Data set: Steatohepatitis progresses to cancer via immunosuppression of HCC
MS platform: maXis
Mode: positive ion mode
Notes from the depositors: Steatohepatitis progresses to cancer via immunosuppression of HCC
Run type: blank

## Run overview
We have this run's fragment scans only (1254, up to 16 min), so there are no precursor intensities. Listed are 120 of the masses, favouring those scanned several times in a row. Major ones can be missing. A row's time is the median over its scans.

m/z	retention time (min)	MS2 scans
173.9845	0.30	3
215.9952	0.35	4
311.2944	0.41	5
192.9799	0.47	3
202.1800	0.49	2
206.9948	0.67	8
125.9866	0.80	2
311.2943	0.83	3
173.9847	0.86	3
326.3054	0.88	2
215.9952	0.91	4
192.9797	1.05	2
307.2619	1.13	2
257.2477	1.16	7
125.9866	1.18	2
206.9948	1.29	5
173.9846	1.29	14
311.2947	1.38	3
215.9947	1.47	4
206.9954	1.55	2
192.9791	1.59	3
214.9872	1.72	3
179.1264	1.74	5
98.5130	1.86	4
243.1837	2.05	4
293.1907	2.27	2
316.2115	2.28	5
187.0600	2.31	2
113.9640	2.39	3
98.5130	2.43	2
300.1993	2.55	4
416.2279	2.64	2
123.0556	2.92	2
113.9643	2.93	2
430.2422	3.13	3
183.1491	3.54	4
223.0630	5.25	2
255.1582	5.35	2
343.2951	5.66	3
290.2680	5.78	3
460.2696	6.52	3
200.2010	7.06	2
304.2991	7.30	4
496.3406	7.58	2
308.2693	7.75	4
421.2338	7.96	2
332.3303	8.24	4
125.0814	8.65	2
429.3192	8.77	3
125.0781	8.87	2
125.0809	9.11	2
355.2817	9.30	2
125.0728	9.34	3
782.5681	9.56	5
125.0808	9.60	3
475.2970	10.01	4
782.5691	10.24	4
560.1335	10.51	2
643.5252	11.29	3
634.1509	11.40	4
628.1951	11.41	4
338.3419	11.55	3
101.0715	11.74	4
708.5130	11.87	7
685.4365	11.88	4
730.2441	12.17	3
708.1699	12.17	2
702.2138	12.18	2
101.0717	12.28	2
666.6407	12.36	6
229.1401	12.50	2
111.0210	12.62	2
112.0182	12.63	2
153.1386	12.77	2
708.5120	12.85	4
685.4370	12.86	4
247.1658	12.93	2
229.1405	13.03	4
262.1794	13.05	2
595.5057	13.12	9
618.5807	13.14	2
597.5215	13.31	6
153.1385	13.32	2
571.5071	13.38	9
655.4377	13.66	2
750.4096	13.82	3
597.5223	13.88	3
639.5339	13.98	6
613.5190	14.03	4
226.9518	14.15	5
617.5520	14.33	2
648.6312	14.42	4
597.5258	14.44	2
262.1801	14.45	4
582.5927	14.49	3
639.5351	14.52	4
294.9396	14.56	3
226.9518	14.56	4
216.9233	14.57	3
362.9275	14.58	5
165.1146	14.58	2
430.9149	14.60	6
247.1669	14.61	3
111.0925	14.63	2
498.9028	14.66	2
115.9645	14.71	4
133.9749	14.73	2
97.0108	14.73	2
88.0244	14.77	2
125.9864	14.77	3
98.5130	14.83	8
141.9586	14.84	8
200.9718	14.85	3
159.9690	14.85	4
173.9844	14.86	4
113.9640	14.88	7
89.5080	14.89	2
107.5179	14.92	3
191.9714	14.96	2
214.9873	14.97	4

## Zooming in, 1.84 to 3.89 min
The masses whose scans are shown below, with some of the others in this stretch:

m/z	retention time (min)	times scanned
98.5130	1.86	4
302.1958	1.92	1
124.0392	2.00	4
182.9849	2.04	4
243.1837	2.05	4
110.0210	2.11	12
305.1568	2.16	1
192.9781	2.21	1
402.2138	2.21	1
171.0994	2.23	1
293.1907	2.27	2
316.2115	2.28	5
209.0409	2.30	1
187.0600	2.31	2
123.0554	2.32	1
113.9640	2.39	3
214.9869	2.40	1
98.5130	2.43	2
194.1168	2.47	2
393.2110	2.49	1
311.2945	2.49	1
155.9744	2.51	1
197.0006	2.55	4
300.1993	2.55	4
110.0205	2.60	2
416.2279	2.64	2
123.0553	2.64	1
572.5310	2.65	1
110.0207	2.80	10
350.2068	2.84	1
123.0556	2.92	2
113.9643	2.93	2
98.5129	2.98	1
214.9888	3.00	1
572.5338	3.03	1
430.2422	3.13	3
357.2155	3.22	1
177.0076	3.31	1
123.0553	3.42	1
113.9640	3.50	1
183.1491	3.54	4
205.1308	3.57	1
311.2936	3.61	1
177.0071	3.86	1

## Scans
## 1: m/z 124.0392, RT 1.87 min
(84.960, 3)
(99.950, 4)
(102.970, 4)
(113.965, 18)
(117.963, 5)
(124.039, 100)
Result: Ion formula probably C6H6NO2+. This scan alone may not settle the call.

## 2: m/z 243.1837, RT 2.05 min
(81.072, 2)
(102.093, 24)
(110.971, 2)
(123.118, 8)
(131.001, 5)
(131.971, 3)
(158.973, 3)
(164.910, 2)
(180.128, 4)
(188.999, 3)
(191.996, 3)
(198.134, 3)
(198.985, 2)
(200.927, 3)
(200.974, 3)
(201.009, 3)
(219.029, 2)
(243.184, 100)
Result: Not annotated.

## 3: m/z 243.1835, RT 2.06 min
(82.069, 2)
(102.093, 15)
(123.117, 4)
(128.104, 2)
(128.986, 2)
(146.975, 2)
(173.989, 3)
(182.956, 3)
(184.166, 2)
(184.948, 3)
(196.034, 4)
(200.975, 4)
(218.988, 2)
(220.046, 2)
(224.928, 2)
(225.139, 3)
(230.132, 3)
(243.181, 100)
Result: No annotation.

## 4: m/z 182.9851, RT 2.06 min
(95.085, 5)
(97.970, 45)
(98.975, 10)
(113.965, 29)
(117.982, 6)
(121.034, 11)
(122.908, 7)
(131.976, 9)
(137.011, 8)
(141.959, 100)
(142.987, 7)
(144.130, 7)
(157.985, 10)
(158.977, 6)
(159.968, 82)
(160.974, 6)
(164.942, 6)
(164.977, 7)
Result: Reads as inorganic or metal-containing ion. (p = 0.80)

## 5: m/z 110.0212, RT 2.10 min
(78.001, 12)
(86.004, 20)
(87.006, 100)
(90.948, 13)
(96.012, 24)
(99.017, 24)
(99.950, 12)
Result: Unknown.

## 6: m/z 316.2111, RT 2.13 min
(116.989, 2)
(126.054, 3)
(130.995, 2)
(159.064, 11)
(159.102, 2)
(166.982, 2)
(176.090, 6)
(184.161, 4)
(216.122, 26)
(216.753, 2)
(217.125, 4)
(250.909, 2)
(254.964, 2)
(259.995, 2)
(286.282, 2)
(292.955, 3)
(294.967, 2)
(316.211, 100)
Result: Ion formula probably C16H30NO5+. This scan alone may not settle the call. (p = 0.71).
Ranked candidates for C16H29NO5 [M+H]+:
- COC(=O)CCC(=O)OCCN1C(C)(C)CC(O)CC1(C)C, p=28%
- C=C(CC(=O)OC)OOCCN1C(C)(C)CC(O)CC1(C)C, p=6%
- not listed, p=66%

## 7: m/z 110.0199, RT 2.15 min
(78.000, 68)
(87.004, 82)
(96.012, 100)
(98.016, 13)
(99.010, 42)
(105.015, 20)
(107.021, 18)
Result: Reads as inorganic or metal-containing ion. This scan alone may not settle the call. (p = 0.80)

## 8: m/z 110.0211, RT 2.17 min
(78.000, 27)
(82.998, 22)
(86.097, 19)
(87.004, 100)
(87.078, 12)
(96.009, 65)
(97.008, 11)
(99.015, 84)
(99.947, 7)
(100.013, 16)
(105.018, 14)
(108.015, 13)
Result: No annotation.

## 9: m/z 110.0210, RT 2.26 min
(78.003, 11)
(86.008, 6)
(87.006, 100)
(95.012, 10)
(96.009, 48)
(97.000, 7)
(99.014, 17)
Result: No confident match or formula.

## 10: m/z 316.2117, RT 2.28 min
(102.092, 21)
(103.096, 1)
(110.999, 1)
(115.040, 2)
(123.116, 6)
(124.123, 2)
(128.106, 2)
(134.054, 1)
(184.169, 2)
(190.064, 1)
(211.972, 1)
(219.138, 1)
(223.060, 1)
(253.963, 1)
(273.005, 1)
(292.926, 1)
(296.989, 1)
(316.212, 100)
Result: Assigned product ions: 184.169 C11H22NO+, 128.106 C7H14NO+, 123.116 C9H15+, 115.040 C5H7O3+, 102.092 C5H12NO+. Likely formula C16H29NO5 ([M+H]+, ion C16H30NO5+). (p = 0.87).
Ranked candidates for C16H29NO5 [M+H]+:
- COC(=O)CCC(=O)OCCN1C(C)(C)CC(O)CC1(C)C, p=11%
- CC1(C)CC(OC(=O)CCCC(=O)O)CC(C)(C)N1CCO (in silico), p=3%
- COC(=O)CCC(=O)OC1CC(C)(C)N(CCO)C(C)(C)C1 (in silico), p=3%
- not listed, p=83%

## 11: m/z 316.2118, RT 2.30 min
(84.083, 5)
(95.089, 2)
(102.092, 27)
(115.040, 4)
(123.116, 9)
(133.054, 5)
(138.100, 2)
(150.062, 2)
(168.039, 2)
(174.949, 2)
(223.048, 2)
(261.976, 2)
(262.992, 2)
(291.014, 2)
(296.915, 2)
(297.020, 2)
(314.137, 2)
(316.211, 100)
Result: Likely formula C16H29NO5 ([M+H]+, ion C16H30NO5+). This scan alone may not settle the call. (p = 0.85).
Ranked candidates for C16H29NO5 [M+H]+:
- COC(=O)CCC(=O)OCCN1C(C)(C)CC(O)CC1(C)C, p=9%
- CC1(C)CC(OC(=O)CCCC(=O)O)CC(C)(C)N1CCO (in silico), p=3%
- not listed, p=88%

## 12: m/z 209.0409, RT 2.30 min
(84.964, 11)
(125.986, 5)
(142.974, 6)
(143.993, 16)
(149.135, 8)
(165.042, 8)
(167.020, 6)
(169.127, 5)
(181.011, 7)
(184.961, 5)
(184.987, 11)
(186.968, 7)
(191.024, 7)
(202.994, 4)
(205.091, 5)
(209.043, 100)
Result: Composition C8H10NaO5+; not identified further. This ion alone may not settle the call.

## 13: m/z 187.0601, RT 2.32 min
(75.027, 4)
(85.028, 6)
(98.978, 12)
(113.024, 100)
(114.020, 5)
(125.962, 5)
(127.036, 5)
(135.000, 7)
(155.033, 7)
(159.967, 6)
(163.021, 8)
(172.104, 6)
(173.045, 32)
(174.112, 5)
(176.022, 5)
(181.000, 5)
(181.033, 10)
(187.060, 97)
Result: Fragment formulas: 173.045 C7H9O5+, 155.033 C7H7O4+, 113.024 C5H5O3+. Likely formula C8H10O5 ([M+H]+, ion C8H11O5+). (p = 0.83)

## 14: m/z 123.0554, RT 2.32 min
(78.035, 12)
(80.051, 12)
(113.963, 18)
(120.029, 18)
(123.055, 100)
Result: Losses from the precursor: HNCO to 80.051. Ion formula probably C6H7N2O+. This scan alone may not settle the call.

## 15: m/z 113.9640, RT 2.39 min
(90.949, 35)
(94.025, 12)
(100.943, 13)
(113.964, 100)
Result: Reads as inorganic or metal-containing ion. This scan alone may not settle the call. (p = 0.76)

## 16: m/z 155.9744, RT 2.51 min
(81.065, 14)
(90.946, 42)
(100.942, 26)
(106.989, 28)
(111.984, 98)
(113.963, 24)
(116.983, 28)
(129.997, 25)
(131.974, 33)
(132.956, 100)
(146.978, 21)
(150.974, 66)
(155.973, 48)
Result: Reads as inorganic or metal-containing ion. (p = 0.80)

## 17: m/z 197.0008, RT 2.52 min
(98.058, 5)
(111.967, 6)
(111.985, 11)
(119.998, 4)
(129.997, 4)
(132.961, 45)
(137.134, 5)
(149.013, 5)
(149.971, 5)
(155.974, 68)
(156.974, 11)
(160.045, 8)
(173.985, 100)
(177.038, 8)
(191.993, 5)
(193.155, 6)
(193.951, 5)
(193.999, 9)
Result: Reads as inorganic or metal-containing ion. (p = 0.80)

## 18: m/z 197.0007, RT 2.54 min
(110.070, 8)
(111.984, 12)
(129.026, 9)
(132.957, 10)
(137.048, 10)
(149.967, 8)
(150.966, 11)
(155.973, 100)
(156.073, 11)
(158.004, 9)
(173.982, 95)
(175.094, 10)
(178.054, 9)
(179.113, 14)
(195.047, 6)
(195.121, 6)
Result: Reads as inorganic or metal-containing ion. (p = 0.80)

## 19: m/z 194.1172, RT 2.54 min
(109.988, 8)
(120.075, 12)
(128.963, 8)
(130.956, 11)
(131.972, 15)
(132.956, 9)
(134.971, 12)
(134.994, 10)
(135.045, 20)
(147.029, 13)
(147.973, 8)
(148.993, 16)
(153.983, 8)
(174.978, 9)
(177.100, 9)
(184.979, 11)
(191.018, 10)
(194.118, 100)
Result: Composition C11H16NO2+; not identified further. This scan alone may not settle the call.

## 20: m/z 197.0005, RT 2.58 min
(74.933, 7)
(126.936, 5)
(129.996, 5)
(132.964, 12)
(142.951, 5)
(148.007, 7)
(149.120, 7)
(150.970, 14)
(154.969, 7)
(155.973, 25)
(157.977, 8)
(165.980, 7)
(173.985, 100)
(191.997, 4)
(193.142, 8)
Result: Reads as inorganic or metal-containing ion. (p = 0.80)

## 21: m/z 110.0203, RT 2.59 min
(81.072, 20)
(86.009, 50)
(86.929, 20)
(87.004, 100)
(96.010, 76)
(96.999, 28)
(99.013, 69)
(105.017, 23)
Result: Reads as inorganic or metal-containing ion. This scan alone may not settle the call. (p = 0.80)

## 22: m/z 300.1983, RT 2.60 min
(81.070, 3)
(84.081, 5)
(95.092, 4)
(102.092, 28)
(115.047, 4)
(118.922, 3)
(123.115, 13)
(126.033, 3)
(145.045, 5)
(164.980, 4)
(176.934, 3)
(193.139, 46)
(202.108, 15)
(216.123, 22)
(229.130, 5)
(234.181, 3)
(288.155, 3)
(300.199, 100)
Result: Ion formula probably C12H30NO7+. The call may need more than this one scan. (p = 0.56)

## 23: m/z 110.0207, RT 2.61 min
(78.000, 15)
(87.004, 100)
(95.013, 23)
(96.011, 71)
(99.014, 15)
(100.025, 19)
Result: Reads as inorganic or metal-containing ion. This scan alone may not settle the call. (p = 0.87)

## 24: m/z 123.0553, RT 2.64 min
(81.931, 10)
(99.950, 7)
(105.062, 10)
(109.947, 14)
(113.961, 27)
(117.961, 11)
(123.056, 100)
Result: Ion formula probably C6H7N2O+.

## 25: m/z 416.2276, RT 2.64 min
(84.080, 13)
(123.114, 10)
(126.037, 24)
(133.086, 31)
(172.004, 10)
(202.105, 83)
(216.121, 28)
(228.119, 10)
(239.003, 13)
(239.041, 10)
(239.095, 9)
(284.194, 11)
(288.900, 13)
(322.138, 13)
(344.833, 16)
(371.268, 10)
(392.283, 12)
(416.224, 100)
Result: Likely formula C20H33NO8 ([M+H]+, ion C20H34NO8+). This scan alone may not settle the call. (p = 0.90).
Ranked candidates for C20H33NO8 [M+H]+:
- COC(=O)CCC(=O)OCCN1C(C)(C)CC(OC(=O)CCC(=O)O)CC1(C)C (in silico), p=14%
- not listed, p=86%

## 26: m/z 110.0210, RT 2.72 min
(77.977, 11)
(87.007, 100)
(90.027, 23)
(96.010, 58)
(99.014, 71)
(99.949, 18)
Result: Reads as inorganic or metal-containing ion. This scan alone may not settle the call. (p = 0.88)

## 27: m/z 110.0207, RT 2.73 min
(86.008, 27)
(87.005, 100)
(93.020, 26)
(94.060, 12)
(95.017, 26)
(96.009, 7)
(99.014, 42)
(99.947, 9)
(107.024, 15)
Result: Reads as inorganic or metal-containing ion. This scan alone may not settle the call. (p = 0.90)

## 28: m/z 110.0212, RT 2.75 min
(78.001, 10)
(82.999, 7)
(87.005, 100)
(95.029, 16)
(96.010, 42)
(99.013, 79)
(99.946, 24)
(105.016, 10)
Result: Reads as inorganic or metal-containing ion. This scan alone may not settle the call. (p = 0.90)

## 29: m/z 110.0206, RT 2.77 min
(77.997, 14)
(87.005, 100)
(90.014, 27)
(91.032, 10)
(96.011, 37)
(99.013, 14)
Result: Reads as inorganic or metal-containing ion. This scan alone may not settle the call. (p = 0.90)

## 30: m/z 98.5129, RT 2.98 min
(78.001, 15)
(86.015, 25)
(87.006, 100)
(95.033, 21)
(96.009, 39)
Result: Unknown.

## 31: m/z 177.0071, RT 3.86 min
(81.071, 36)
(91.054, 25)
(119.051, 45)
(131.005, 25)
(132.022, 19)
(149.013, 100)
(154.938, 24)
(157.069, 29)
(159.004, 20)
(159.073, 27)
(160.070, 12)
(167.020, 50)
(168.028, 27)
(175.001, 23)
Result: Losses from the precursor: CO to 149.013.

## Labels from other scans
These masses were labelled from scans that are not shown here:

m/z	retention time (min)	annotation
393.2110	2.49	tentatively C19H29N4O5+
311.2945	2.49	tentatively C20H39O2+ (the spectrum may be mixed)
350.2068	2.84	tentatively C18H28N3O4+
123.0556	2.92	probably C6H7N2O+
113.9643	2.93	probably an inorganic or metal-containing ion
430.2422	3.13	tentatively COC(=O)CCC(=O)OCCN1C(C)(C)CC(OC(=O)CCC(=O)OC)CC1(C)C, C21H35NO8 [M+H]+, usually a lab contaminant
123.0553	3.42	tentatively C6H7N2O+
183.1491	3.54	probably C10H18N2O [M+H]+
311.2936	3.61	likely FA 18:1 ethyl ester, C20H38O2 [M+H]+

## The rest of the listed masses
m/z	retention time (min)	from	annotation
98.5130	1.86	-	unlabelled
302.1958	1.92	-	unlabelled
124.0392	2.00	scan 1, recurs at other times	tentatively C6H6NO2+ (perhaps background, or a peak's tail)
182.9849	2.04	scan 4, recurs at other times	probably an inorganic or metal-containing ion (perhaps background, or a peak's tail)
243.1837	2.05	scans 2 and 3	unlabelled
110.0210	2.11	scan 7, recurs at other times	probably an inorganic or metal-containing ion (perhaps background, or a peak's tail)
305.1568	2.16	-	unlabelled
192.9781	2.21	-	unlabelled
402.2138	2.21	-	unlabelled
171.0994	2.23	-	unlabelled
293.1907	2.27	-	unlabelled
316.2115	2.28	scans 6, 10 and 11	probably C16H29NO5 [M+H]+
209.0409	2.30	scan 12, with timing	probably [M+Na]+ of the molecule that gives 187.0600 (C8H10O5)
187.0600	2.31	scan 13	probably C8H10O5 [M+H]+
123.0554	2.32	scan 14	tentatively C6H7N2O+
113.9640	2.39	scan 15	probably an inorganic or metal-containing ion
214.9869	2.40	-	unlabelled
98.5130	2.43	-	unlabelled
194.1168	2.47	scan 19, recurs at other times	probably C11H16NO2+ (perhaps background, or a peak's tail)
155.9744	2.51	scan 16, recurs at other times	probably an inorganic or metal-containing ion (perhaps background, or a peak's tail)
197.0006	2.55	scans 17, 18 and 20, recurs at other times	probably an inorganic or metal-containing ion (perhaps background, or a peak's tail)
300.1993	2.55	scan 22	tentatively C12H30NO7+
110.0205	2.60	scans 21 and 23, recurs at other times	probably an inorganic or metal-containing ion (perhaps background, or a peak's tail)
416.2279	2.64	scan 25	probably C20H33NO8 [M+H]+
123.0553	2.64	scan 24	tentatively C6H7N2O+
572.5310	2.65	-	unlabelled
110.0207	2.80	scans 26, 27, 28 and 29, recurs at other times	probably an inorganic or metal-containing ion (perhaps background, or a peak's tail)
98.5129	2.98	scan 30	unlabelled
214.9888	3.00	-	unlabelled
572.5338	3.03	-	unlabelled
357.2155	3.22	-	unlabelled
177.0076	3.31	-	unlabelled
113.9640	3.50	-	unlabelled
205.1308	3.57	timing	probably [M+Na]+ of the molecule that gives 183.1491 (C10H18N2O)
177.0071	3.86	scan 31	unlabelled

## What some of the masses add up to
- At 2.31 min, 2 masses probably come from one molecule, C8H10O5: 187.0600 [M+H]+ and 209.0409 [M+Na]+.
- At 3.54 min, 2 masses probably come from one molecule, C10H18N2O: 183.1491 [M+H]+ and 205.1308 [M+Na]+.